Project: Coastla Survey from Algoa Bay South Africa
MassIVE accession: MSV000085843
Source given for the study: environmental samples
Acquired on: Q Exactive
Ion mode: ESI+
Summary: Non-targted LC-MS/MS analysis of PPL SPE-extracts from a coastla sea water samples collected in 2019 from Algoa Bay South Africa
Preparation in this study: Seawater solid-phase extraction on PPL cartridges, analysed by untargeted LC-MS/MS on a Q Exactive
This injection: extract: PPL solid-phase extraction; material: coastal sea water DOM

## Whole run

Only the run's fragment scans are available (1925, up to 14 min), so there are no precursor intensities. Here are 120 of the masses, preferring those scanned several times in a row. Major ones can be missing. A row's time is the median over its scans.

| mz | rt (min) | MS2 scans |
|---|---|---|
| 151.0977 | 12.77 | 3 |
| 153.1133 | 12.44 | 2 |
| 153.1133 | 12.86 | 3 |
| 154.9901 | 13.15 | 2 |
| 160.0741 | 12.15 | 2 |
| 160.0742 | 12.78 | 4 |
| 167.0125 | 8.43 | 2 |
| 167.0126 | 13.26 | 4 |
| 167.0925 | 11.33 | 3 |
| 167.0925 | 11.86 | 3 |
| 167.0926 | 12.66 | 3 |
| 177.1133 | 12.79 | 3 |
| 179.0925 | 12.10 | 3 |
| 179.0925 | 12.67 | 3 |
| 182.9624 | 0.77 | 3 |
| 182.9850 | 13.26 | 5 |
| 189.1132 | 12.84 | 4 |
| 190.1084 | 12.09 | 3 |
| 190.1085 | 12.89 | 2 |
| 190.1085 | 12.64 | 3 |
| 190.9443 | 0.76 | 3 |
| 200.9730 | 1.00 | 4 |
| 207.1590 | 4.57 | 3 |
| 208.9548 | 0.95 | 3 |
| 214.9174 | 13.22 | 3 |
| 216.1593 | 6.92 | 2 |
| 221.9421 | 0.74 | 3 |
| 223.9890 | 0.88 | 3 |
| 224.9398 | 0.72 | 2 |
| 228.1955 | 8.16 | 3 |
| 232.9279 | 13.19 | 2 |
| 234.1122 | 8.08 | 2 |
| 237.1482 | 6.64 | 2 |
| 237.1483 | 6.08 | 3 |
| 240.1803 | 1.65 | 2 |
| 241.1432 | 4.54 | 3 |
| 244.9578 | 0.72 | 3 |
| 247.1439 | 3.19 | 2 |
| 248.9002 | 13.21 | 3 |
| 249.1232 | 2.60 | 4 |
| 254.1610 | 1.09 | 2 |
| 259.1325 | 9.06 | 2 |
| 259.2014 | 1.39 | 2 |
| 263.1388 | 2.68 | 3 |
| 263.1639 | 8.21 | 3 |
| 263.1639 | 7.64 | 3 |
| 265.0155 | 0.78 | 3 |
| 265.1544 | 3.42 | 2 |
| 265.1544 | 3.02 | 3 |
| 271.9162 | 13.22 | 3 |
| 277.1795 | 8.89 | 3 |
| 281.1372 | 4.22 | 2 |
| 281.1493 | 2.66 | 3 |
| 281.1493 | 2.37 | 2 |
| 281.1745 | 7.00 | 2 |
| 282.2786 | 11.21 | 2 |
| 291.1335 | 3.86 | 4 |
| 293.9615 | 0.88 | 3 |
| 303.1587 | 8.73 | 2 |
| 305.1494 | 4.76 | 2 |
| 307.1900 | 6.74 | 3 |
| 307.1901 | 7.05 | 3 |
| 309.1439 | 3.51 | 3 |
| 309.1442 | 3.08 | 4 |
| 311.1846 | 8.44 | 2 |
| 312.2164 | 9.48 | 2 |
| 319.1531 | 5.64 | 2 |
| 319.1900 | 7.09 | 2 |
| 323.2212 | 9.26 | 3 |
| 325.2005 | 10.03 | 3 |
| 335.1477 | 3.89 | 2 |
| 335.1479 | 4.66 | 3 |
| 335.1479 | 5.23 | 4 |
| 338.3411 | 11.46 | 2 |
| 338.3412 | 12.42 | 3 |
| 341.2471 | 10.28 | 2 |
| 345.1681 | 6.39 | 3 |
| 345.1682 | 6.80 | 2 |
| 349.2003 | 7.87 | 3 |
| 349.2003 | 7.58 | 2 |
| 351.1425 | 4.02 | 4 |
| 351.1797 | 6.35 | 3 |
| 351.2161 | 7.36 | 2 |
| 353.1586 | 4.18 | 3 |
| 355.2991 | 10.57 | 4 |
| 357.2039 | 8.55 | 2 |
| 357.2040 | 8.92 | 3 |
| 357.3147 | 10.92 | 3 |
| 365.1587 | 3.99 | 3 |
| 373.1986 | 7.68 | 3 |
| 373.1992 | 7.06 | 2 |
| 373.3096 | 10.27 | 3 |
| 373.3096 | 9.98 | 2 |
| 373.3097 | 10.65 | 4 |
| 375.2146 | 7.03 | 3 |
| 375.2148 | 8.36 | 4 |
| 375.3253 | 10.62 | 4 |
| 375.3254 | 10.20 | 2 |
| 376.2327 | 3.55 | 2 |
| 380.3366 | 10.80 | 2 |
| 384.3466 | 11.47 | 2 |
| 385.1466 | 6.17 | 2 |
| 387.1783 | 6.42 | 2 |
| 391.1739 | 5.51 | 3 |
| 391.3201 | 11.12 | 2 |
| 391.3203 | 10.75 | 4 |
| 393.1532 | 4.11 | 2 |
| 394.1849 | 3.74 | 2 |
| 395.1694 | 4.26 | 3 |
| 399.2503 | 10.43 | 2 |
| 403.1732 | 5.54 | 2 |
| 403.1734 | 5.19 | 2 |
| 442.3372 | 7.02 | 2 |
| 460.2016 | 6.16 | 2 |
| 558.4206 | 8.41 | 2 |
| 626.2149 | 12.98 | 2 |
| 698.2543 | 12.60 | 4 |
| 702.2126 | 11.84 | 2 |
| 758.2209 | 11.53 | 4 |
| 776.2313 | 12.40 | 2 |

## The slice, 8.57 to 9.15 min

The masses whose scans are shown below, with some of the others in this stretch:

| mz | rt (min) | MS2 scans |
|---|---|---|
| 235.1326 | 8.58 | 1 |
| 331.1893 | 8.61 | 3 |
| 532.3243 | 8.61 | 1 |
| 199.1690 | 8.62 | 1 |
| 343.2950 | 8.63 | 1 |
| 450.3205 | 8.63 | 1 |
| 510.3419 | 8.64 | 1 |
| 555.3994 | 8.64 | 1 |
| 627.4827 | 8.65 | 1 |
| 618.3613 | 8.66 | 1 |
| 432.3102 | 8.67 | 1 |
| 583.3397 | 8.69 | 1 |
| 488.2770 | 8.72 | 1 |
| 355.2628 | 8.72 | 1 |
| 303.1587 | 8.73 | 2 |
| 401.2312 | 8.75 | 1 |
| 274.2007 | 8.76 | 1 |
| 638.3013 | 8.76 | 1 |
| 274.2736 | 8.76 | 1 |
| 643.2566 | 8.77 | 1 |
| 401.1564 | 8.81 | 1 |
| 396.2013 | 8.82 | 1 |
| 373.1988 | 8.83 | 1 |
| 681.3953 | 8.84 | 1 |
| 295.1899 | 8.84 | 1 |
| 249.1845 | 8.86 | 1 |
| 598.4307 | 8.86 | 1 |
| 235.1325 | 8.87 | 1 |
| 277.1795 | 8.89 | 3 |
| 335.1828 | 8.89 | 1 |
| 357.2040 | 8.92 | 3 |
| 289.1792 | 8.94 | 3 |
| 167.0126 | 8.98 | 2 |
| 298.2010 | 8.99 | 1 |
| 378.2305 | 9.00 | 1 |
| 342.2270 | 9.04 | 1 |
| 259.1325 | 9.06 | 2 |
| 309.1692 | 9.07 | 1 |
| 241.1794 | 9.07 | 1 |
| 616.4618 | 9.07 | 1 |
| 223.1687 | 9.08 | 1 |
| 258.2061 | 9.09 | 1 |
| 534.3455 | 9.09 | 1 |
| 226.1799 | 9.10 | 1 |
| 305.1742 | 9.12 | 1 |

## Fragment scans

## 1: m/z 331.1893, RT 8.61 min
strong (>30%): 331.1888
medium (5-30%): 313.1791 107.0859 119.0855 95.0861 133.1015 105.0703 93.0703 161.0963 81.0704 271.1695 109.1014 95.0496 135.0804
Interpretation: Losses from the precursor: H2O to 313.1791, C2H4O2 to 271.1695. Low-mass fragments fit 119.0855 C9H11+, 109.1014 C8H13+, 107.0859 C8H11+, 105.0703 C8H9+, 95.0861 C7H11+, 95.0496 C6H7O+, 93.0703 C7H9+, 81.0704 C6H9+. Formula: undetermined. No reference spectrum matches.

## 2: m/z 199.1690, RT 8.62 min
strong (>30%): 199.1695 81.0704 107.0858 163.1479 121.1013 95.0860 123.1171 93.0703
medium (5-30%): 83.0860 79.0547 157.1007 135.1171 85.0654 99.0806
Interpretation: The ion is C12H23O2+. Confidence 1.00.
Fragment ions: 79.0547: C6H7+ | 81.0704: C6H9+ | 83.0860: C6H11+ | 85.0654: C5H9O+ | 93.0703: C7H9+ | 95.0860: C7H11+ | 99.0806: C6H11O+ | 107.0858: C8H11+ | 123.1171: C9H15+ | 135.1171: C10H15+ | 163.1479: C12H19+ | 199.1695: C12H23O2+ precursor

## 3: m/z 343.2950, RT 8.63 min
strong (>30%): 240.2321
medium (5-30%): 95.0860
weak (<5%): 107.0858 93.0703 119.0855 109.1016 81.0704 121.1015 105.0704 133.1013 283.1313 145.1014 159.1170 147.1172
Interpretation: The ion is C19H39N2O3+. Confidence 1.00. Class: Carboxylic acids and derivatives.
Fragment ions: 93.0703: C7H9+ | 95.0860: C7H11+ | 107.0858: C8H11+ | 240.2321: C15H30NO+

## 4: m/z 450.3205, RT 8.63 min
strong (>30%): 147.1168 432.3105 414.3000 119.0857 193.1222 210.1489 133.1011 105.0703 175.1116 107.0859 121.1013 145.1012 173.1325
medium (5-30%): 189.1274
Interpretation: The ion is C26H44NO5+. Confidence 0.99.
Fragment ions: 105.0703: C8H9+ | 107.0859: C8H11+ | 119.0857: C9H11+ | 147.1168: C11H15+ | 173.1325: C13H17+ | 175.1116: C12H15O+ | 189.1274: C13H17O+ | 193.1222: C12H17O2+ | 210.1489: C12H20NO2+ | 414.3000: C26H40NO3+ | 432.3105: C26H42NO4+

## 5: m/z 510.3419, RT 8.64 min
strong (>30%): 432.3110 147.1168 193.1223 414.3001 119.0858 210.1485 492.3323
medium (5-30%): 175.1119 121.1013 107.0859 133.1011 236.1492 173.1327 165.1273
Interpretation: The ion is C28H48NO7+. Confidence 0.99.
Fragment ions: 107.0859: C8H11+ | 119.0858: C9H11+ | 147.1168: C11H15+ | 165.1273: C11H17O+ | 173.1327: C13H17+ | 175.1119: C12H15O+ | 193.1223: C12H17O2+ | 210.1485: C12H20NO2+ | 236.1492: C10H22NO5+ | 414.3001: C26H40NO3+ | 432.3110: C26H42NO4+ | 492.3323: C28H46NO6+

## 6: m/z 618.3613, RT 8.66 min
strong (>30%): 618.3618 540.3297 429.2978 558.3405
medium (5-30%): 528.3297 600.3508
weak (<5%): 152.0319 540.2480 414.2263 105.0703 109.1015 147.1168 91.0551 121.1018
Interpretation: Level 4: C27H56NO12P | [M+H]+.
Fragment ions: 414.2263: C17H37NO8P+ | 429.2978: C20H46O7P+ | 528.3297: C24H51NO9P+ | 540.3297: C25H51NO9P+ | 558.3405: C25H53NO10P+ | 600.3508: C27H55NO11P+ | 618.3618: C27H57NO12P+ precursor

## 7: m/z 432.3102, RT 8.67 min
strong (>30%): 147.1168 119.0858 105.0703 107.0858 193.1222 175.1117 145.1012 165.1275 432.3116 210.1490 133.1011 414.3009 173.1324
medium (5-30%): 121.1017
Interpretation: The ion is C26H42NO4+. Confidence 1.00.
Fragment ions: 105.0703: C8H9+ | 107.0858: C8H11+ | 119.0858: C9H11+ | 147.1168: C11H15+ | 165.1275: C11H17O+ | 173.1324: C13H17+ | 175.1117: C12H15O+ | 193.1222: C12H17O2+ | 210.1490: C12H20NO2+ | 414.3009: C26H40NO3+ | 432.3116: C26H42NO4+ precursor

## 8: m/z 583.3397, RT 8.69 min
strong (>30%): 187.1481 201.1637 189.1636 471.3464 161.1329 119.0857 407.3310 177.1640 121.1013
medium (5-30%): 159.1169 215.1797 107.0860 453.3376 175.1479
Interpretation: Low-mass fragments fit 161.1329 C12H17+, 119.0857 C9H11+, 107.0860 C8H11+. Candidate ion formulas, none certain: C31H52O8P+, score 0.21. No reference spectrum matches.

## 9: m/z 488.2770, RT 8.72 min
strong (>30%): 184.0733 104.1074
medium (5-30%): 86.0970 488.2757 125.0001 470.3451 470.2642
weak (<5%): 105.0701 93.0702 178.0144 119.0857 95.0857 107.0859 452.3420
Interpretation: Level 3: LPC 16:4 | C24H42NO7P | [M+H]+. Double-bond position and branching are not determined.
Fragment ions: 86.0970: C5H12N+ | 104.1074: C5H14NO+ | 125.0001: C2H6O4P+ | 184.0733: C5H15NO4P+ | 488.2757: C24H43NO7P+ precursor

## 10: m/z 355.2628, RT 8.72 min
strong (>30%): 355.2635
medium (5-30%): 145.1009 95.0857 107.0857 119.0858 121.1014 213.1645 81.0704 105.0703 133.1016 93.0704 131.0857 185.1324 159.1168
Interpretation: The ion is C24H35O2+. Confidence 1.00. Class: Steroids and steroid derivatives.
Fragment ions: 81.0704: C6H9+ | 93.0704: C7H9+ | 95.0857: C7H11+ | 105.0703: C8H9+ | 107.0857: C8H11+ | 119.0858: C9H11+ | 131.0857: C10H11+ | 185.1324: C14H17+ | 213.1645: C16H21+ | 355.2635: C24H35O2+ precursor

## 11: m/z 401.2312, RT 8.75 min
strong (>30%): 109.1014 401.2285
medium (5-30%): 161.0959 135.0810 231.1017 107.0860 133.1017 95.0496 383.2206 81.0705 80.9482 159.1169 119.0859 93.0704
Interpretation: The ion is C24H33O5+. Confidence 1.00.
Fragment ions: 81.0705: C6H9+ | 93.0704: C7H9+ | 95.0496: C6H7O+ | 107.0860: C8H11+ | 109.1014: C8H13+ | 119.0859: C9H11+ | 161.0959: C11H13O+ | 231.1017: C14H15O3+ | 401.2285: C24H33O5+ precursor

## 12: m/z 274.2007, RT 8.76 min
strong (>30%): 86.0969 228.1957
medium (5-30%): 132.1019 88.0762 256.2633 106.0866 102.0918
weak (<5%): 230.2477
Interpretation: C14H28NO4+; most likely C14H27NO4 as [M+H]+. No structure assigned. Confidence 0.85. Class: Carboxylic acids and derivatives.
Fragment ions: 86.0969: C5H12N+ | 88.0762: C4H10NO+ | 102.0918: C5H12NO+ | 106.0866: C4H12NO2+ | 132.1019: C6H14NO2+ | 228.1957: C13H26NO2+

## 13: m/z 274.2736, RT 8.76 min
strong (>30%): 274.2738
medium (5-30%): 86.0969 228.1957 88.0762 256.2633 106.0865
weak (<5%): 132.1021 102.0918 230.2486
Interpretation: The ion is C16H36NO2+. Confidence 1.00.
Fragment ions: 256.2633: C16H34NO+ | 274.2738: C16H36NO2+ precursor

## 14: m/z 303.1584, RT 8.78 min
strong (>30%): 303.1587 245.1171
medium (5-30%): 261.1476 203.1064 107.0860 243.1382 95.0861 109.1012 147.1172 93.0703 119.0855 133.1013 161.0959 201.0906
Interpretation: The ion is C18H23O4+. Confidence 1.00.
Fragment ions: 93.0703: C7H9+ | 95.0861: C7H11+ | 107.0860: C8H11+ | 109.1012: C8H13+ | 119.0855: C9H11+ | 147.1172: C11H15+ | 161.0959: C11H13O+ | 201.0906: C13H13O2+ | 203.1064: C13H15O2+ | 243.1382: C16H19O2+ | 245.1171: C15H17O3+ | 303.1587: C18H23O4+ precursor

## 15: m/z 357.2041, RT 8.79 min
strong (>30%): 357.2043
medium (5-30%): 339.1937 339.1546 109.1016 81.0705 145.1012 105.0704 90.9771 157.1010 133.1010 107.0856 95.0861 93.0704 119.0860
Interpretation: Best ion formula, uncertain: C20H30NaO4+. Confidence 0.69.
Fragment ions: 81.0705: C6H9+ | 93.0704: C7H9+ | 95.0861: C7H11+ | 105.0704: C8H9+ | 107.0856: C8H11+ | 109.1016: C8H13+ | 119.0860: C9H11+ | 157.1010: C12H13+ | 339.1937: C20H28NaO3+ | 357.2043: C20H30NaO4+ precursor

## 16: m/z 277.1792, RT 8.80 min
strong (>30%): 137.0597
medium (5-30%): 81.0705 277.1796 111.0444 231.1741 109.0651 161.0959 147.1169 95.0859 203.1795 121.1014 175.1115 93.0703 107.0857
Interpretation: The ion is C17H25O3+. Confidence 1.00.
Fragment ions: 81.0705: C6H9+ | 93.0703: C7H9+ | 95.0859: C7H11+ | 107.0857: C8H11+ | 109.0651: C7H9O+ | 111.0444: C6H7O2+ | 137.0597: C8H9O2+ | 147.1169: C11H15+ | 161.0959: C11H13O+ | 175.1115: C12H15O+ | 203.1795: C15H23+ | 231.1741: C16H23O+ | 277.1796: C17H25O3+ precursor

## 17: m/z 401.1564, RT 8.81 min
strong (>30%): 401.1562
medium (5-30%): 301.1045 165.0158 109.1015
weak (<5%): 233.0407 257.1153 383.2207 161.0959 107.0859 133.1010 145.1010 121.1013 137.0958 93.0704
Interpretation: C20H26NaO7+; most likely C20H26O7 as [M+Na]+. No structure assigned. Confidence 0.94.
Fragment ions: 93.0704: C7H9+ | 107.0859: C8H11+ | 109.1015: C8H13+ | 137.0958: C9H13O+ | 161.0959: C11H13O+ | 165.0158: C6H6NaO4+ | 257.1153: C14H18NaO3+ | 301.1045: C15H18NaO5+ | 401.1562: C20H26NaO7+ precursor
Chance of each structure for C20H26O7 [M+Na]+: CC=C(C)C(=O)OC(C1=C(C)C(=O)OC1O)C1(C)C(C)CCC2OC21C=O 18% | CC=C(C)C(=O)OC(C1=C(C)C(=O)OC1O)C1(C)C(=CO)C(=O)CCC1C 4% | not listed 78%

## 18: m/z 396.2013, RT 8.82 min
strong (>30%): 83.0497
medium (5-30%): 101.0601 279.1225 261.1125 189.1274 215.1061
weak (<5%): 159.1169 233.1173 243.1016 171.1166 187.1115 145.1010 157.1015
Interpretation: Appears at about the same time as scan 17, and together they fit one molecule, C20H26O7, as [M+Na]+ there and [M+NH4]+ here. That would make the ion C20H30NO7+.
Fragment ions: 83.0497: C5H7O+ | 101.0601: C5H9O2+ | 189.1274: C13H17O+ | 215.1061: C14H15O2+ | 261.1125: C15H17O4+ | 279.1225: C15H19O5+

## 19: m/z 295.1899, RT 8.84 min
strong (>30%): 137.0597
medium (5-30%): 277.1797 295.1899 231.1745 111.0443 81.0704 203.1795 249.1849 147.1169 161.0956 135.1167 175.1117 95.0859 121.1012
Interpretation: C17H27O4+; most likely C17H26O4 as [M+H]+. No structure assigned. Confidence 0.85.
Fragment ions: 81.0704: C6H9+ | 95.0859: C7H11+ | 111.0443: C6H7O2+ | 135.1167: C10H15+ | 137.0597: C8H9O2+ | 147.1169: C11H15+ | 161.0956: C11H13O+ | 175.1117: C12H15O+ | 203.1795: C15H23+ | 231.1745: C16H23O+ | 249.1849: C16H25O2+ | 277.1797: C17H25O3+ | 295.1899: C17H27O4+ precursor

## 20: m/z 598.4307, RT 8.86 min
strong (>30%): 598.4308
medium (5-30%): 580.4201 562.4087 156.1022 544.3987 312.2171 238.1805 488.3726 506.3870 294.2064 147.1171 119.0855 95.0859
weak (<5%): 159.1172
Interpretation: Best ion formula, uncertain: C33H60NO8+. Confidence 0.84.
Fragment ions: 95.0859: C7H11+ | 119.0855: C9H11+ | 147.1171: C11H15+ | 156.1022: C8H14NO2+ | 238.1805: C14H24NO2+ | 294.2064: C17H28NO3+ | 312.2171: C17H30NO4+ | 488.3726: C30H50NO4+ | 580.4201: C33H58NO7+ | 598.4308: C33H60NO8+ precursor

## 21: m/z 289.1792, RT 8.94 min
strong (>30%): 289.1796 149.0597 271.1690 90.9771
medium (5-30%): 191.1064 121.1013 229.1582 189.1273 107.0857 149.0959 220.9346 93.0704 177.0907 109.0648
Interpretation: C18H25O3+; most likely C18H24O3 as [M+H]+. No structure assigned. Confidence 0.87.
Fragment ions: 93.0704: C7H9+ | 107.0857: C8H11+ | 109.0648: C7H9O+ | 149.0597: C9H9O2+ | 149.0959: C10H13O+ | 177.0907: C11H13O2+ | 189.1273: C13H17O+ | 191.1064: C12H15O2+ | 229.1582: C16H21O+ | 271.1690: C18H23O2+ | 289.1796: C18H25O3+ precursor

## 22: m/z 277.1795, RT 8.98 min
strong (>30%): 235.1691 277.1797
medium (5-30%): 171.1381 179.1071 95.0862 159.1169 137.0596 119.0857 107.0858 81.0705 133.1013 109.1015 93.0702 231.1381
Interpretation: Elutes with scan 19, and together they fit one molecule, C17H26O4, as [M+H]+ there and [M+H-H2O]+ here. That would make the ion C17H25O3+.
Fragment ions: 81.0705: C6H9+ | 93.0702: C7H9+ | 95.0862: C7H11+ | 107.0858: C8H11+ | 109.1015: C8H13+ | 119.0857: C9H11+ | 137.0596: C8H9O2+ | 171.1381: C10H19O2+ | 179.1071: C11H15O2+ | 231.1381: C15H19O2+ | 235.1691: C15H23O2+ | 277.1797: C17H25O3+ precursor

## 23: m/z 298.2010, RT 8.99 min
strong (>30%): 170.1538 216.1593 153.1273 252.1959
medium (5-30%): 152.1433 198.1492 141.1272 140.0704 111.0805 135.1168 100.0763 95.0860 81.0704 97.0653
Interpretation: C16H28NO4+; most likely C16H27NO4 as [M+H]+. No structure assigned. Confidence 0.96. Class: Carboxylic acids and derivatives.
Fragment ions: 81.0704: C6H9+ | 95.0860: C7H11+ | 97.0653: C6H9O+ | 100.0763: C5H10NO+ | 111.0805: C7H11O+ | 135.1168: C10H15+ | 140.0704: C7H10NO2+ | 141.1272: C9H17O+ | 152.1433: C10H18N+ | 153.1273: C10H17O+ | 170.1538: C10H20NO+ | 198.1492: C11H20NO2+ | 216.1593: C11H22NO3+ | 252.1959: C15H26NO2+

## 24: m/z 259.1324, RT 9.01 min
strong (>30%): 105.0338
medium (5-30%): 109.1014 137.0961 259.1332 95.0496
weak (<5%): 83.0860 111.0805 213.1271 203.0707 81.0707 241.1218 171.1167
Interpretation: The ion is C16H19O3+. Confidence 1.00.
Fragment ions: 95.0496: C6H7O+ | 105.0338: C7H5O+ | 109.1014: C8H13+ | 137.0961: C9H13O+ | 259.1332: C16H19O3+ precursor

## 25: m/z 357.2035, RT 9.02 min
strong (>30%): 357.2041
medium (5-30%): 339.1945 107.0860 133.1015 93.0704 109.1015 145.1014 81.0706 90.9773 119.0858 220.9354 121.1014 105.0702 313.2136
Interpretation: C20H30NaO4+; most likely C20H30O4 as [M+Na]+. No structure assigned. Confidence 0.82.
Fragment ions: 81.0706: C6H9+ | 93.0704: C7H9+ | 105.0702: C8H9+ | 107.0860: C8H11+ | 109.1015: C8H13+ | 119.0858: C9H11+ | 313.2136: C19H30NaO2+ | 339.1945: C20H28NaO3+ | 357.2041: C20H30NaO4+ precursor

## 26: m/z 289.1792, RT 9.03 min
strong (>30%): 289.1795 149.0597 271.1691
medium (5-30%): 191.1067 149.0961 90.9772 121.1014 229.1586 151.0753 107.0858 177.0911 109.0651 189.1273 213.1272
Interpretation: The ion is C18H25O3+. Confidence 1.00.
Fragment ions: 107.0858: C8H11+ | 109.0651: C7H9O+ | 149.0597: C9H9O2+ | 149.0961: C10H13O+ | 151.0753: C9H11O2+ | 177.0911: C11H13O2+ | 189.1273: C13H17O+ | 191.1067: C12H15O2+ | 213.1272: C15H17O+ | 229.1586: C16H21O+ | 271.1691: C18H23O2+ | 289.1795: C18H25O3+ precursor

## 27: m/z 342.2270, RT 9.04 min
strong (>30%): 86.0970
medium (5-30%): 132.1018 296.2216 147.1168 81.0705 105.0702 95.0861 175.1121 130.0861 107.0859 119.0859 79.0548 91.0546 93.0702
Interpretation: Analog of FA 12:2 amide of leucine; mass difference +31.9898, +O2. 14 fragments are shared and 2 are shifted. Likely C18H31NO5, observed as [M+H]+. Treat the relationship as a lead only.
Fragment ions: 79.0548: C6H7+ | 81.0705: C6H9+ | 86.0970: C5H12N+ | 91.0546: C7H7+ | 93.0702: C7H9+ | 95.0861: C7H11+ | 105.0702: C8H9+ | 107.0859: C8H11+ | 119.0859: C9H11+ | 130.0861: C6H12NO2+ | 132.1018: C6H14NO2+ | 296.2216: C17H30NO3+

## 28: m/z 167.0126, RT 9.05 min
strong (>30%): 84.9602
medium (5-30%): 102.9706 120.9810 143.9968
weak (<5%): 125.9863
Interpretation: Reads as inorganic or metal-containing ion. Confidence 0.80.

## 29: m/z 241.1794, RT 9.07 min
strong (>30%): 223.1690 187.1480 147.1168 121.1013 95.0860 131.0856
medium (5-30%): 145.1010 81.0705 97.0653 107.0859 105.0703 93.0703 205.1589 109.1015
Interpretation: A weak lead: FA 14:2;O, C14H24O3, [M+H]+. Confidence 0.51.
Fragment ions: 81.0705: C6H9+ | 93.0703: C7H9+ | 95.0860: C7H11+ | 97.0653: C6H9O+ | 105.0703: C8H9+ | 107.0859: C8H11+ | 109.1015: C8H13+ | 131.0856: C10H11+ | 147.1168: C11H15+ | 187.1480: C14H19+ | 205.1589: C14H21O+ | 223.1690: C14H23O2+

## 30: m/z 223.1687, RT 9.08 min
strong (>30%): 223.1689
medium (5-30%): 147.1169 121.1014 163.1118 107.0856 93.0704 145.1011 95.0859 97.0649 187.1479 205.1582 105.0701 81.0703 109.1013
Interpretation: Comes out with scan 29, and together they fit one molecule, C14H24O3, as [M+H]+ there and [M+H-H2O]+ here. So this ion is probably C14H23O2+.
Fragment ions: 81.0703: C6H9+ | 93.0704: C7H9+ | 95.0859: C7H11+ | 97.0649: C6H9O+ | 105.0701: C8H9+ | 107.0856: C8H11+ | 109.1013: C8H13+ | 147.1169: C11H15+ | 163.1118: C11H15O+ | 187.1479: C14H19+ | 205.1582: C14H21O+ | 223.1689: C14H23O2+ precursor

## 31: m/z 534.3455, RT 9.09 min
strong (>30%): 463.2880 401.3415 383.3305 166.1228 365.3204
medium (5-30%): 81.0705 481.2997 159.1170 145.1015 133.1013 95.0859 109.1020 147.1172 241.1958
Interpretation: The ion is C27H52NO7S+. Confidence 0.99. Class: Steroids and steroid derivatives.
Fragment ions: 81.0705: C6H9+ | 95.0859: C7H11+ | 109.1020: C8H13+ | 147.1172: C11H15+ | 166.1228: C10H16NO+ | 241.1958: C18H25+ | 463.2880: C27H43O4S+ | 481.2997: C27H45O5S+

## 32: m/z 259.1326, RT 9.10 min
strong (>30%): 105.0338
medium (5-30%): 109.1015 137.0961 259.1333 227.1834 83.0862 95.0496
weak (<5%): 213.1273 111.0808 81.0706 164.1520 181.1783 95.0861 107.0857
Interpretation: The ion is C16H19O3+. Confidence 1.00.
Fragment ions: 83.0862: C6H11+ | 95.0496: C6H7O+ | 105.0338: C7H5O+ | 109.1015: C8H13+ | 137.0961: C9H13O+ | 259.1333: C16H19O3+ precursor

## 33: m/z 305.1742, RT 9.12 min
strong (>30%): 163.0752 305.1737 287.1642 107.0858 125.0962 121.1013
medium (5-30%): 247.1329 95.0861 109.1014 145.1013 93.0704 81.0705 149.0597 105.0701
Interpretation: The ion is C18H25O4+. Confidence 1.00.
Fragment ions: 81.0705: C6H9+ | 93.0704: C7H9+ | 95.0861: C7H11+ | 105.0701: C8H9+ | 107.0858: C8H11+ | 109.1014: C8H13+ | 125.0962: C8H13O+ | 149.0597: C9H9O2+ | 163.0752: C10H11O2+ | 247.1329: C15H19O3+ | 287.1642: C18H23O3+ | 305.1737: C18H25O4+ precursor

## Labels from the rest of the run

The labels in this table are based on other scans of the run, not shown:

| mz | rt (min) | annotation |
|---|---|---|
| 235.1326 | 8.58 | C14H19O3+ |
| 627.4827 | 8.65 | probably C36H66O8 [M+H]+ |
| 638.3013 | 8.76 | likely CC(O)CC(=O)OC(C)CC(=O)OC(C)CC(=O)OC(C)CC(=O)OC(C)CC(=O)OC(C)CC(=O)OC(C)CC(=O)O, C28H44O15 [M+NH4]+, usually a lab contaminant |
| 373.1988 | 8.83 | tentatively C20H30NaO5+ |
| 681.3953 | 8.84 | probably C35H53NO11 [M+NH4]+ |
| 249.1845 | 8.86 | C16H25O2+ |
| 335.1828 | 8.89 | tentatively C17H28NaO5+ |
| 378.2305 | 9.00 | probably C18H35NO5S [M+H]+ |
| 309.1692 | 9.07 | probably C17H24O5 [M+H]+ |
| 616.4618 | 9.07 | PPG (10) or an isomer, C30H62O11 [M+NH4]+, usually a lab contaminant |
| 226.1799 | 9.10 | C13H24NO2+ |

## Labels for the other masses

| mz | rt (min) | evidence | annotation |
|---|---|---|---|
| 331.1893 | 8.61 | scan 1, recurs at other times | unknown (perhaps background, or a peak's tail) |
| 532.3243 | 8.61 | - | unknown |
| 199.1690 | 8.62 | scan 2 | C12H23O2+ |
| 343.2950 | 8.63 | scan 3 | C19H39N2O3+ |
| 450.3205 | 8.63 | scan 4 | C26H44NO5+ |
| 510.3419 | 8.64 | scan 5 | C28H48NO7+ |
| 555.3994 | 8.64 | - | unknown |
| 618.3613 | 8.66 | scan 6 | probably C27H56NO12P [M+H]+ |
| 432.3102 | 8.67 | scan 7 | C26H42NO4+ |
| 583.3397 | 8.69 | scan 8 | unknown |
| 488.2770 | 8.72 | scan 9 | LPC 16:4, C24H42NO7P [M+H]+ |
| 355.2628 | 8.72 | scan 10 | C24H35O2+ |
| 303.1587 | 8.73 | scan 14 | C18H23O4+ |
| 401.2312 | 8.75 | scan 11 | C24H33O5+ |
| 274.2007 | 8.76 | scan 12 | probably C14H27NO4 [M+H]+ |
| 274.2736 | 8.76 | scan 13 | C16H36NO2+ |
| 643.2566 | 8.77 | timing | probably [M+Na]+ of the molecule that gives 638.3013 (C28H44O15), usually a lab contaminant |
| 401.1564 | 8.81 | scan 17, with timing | probably [M+Na]+ of the molecule that gives 396.2013 (C20H26O7) |
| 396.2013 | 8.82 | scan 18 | probably C20H26O7 [M+NH4]+ |
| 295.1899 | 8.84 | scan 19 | probably C17H26O4 [M+H]+ |
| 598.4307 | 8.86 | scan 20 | tentatively C33H60NO8+ |
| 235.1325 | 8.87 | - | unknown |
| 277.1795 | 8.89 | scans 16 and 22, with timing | probably [M+H-H2O]+ of the molecule that gives 295.1899 (C17H26O4) |
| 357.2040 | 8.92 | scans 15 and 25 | probably C20H30O4 [M+Na]+ |
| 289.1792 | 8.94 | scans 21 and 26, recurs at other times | probably C18H24O3 [M+H]+ (perhaps background, or a peak's tail) |
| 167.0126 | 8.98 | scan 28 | probably an inorganic or metal-containing ion |
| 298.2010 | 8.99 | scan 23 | probably C16H27NO4 [M+H]+ |
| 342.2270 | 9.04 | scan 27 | probably C18H31NO5 [M+H]+ |
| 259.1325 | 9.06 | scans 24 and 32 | C16H19O3+ |
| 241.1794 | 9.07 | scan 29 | tentatively FA 14:2;O, C14H24O3 [M+H]+ |
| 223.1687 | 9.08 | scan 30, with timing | probably [M+H-H2O]+ of the molecule that gives 241.1794 (tentatively FA 14:2;O) |
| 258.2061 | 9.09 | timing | probably [M+NH4]+ of the molecule that gives 241.1794 (tentatively FA 14:2;O) |
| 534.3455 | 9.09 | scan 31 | C27H52NO7S+ |
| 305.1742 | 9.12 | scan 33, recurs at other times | C18H25O4+ (perhaps background, or a peak's tail) |

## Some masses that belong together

- At 8.76 min, 2 masses probably come from one molecule, likely CC(O)CC(=O)OC(C)CC(=O)OC(C)CC(=O)OC(C)CC(=O)OC(C)CC(=O)OC(C)CC(=O)OC(C)CC(=O)O (C28H44O15), usually a lab contaminant: 638.3013 [M+NH4]+ and 643.2566 [M+Na]+.
- At 8.82 min, 2 masses probably come from one molecule, C20H26O7: 396.2013 [M+NH4]+ and 401.1564 [M+Na]+.
- At 8.84 min, 2 masses probably come from one molecule, C17H26O4: 295.1899 [M+H]+ and 277.1795 [M+H-H2O]+.
- At 9.07 min, 3 masses probably come from one molecule, tentatively FA 14:2;O (C14H24O3): 241.1794 [M+H]+, 258.2061 [M+NH4]+ and 223.1687 [M+H-H2O]+.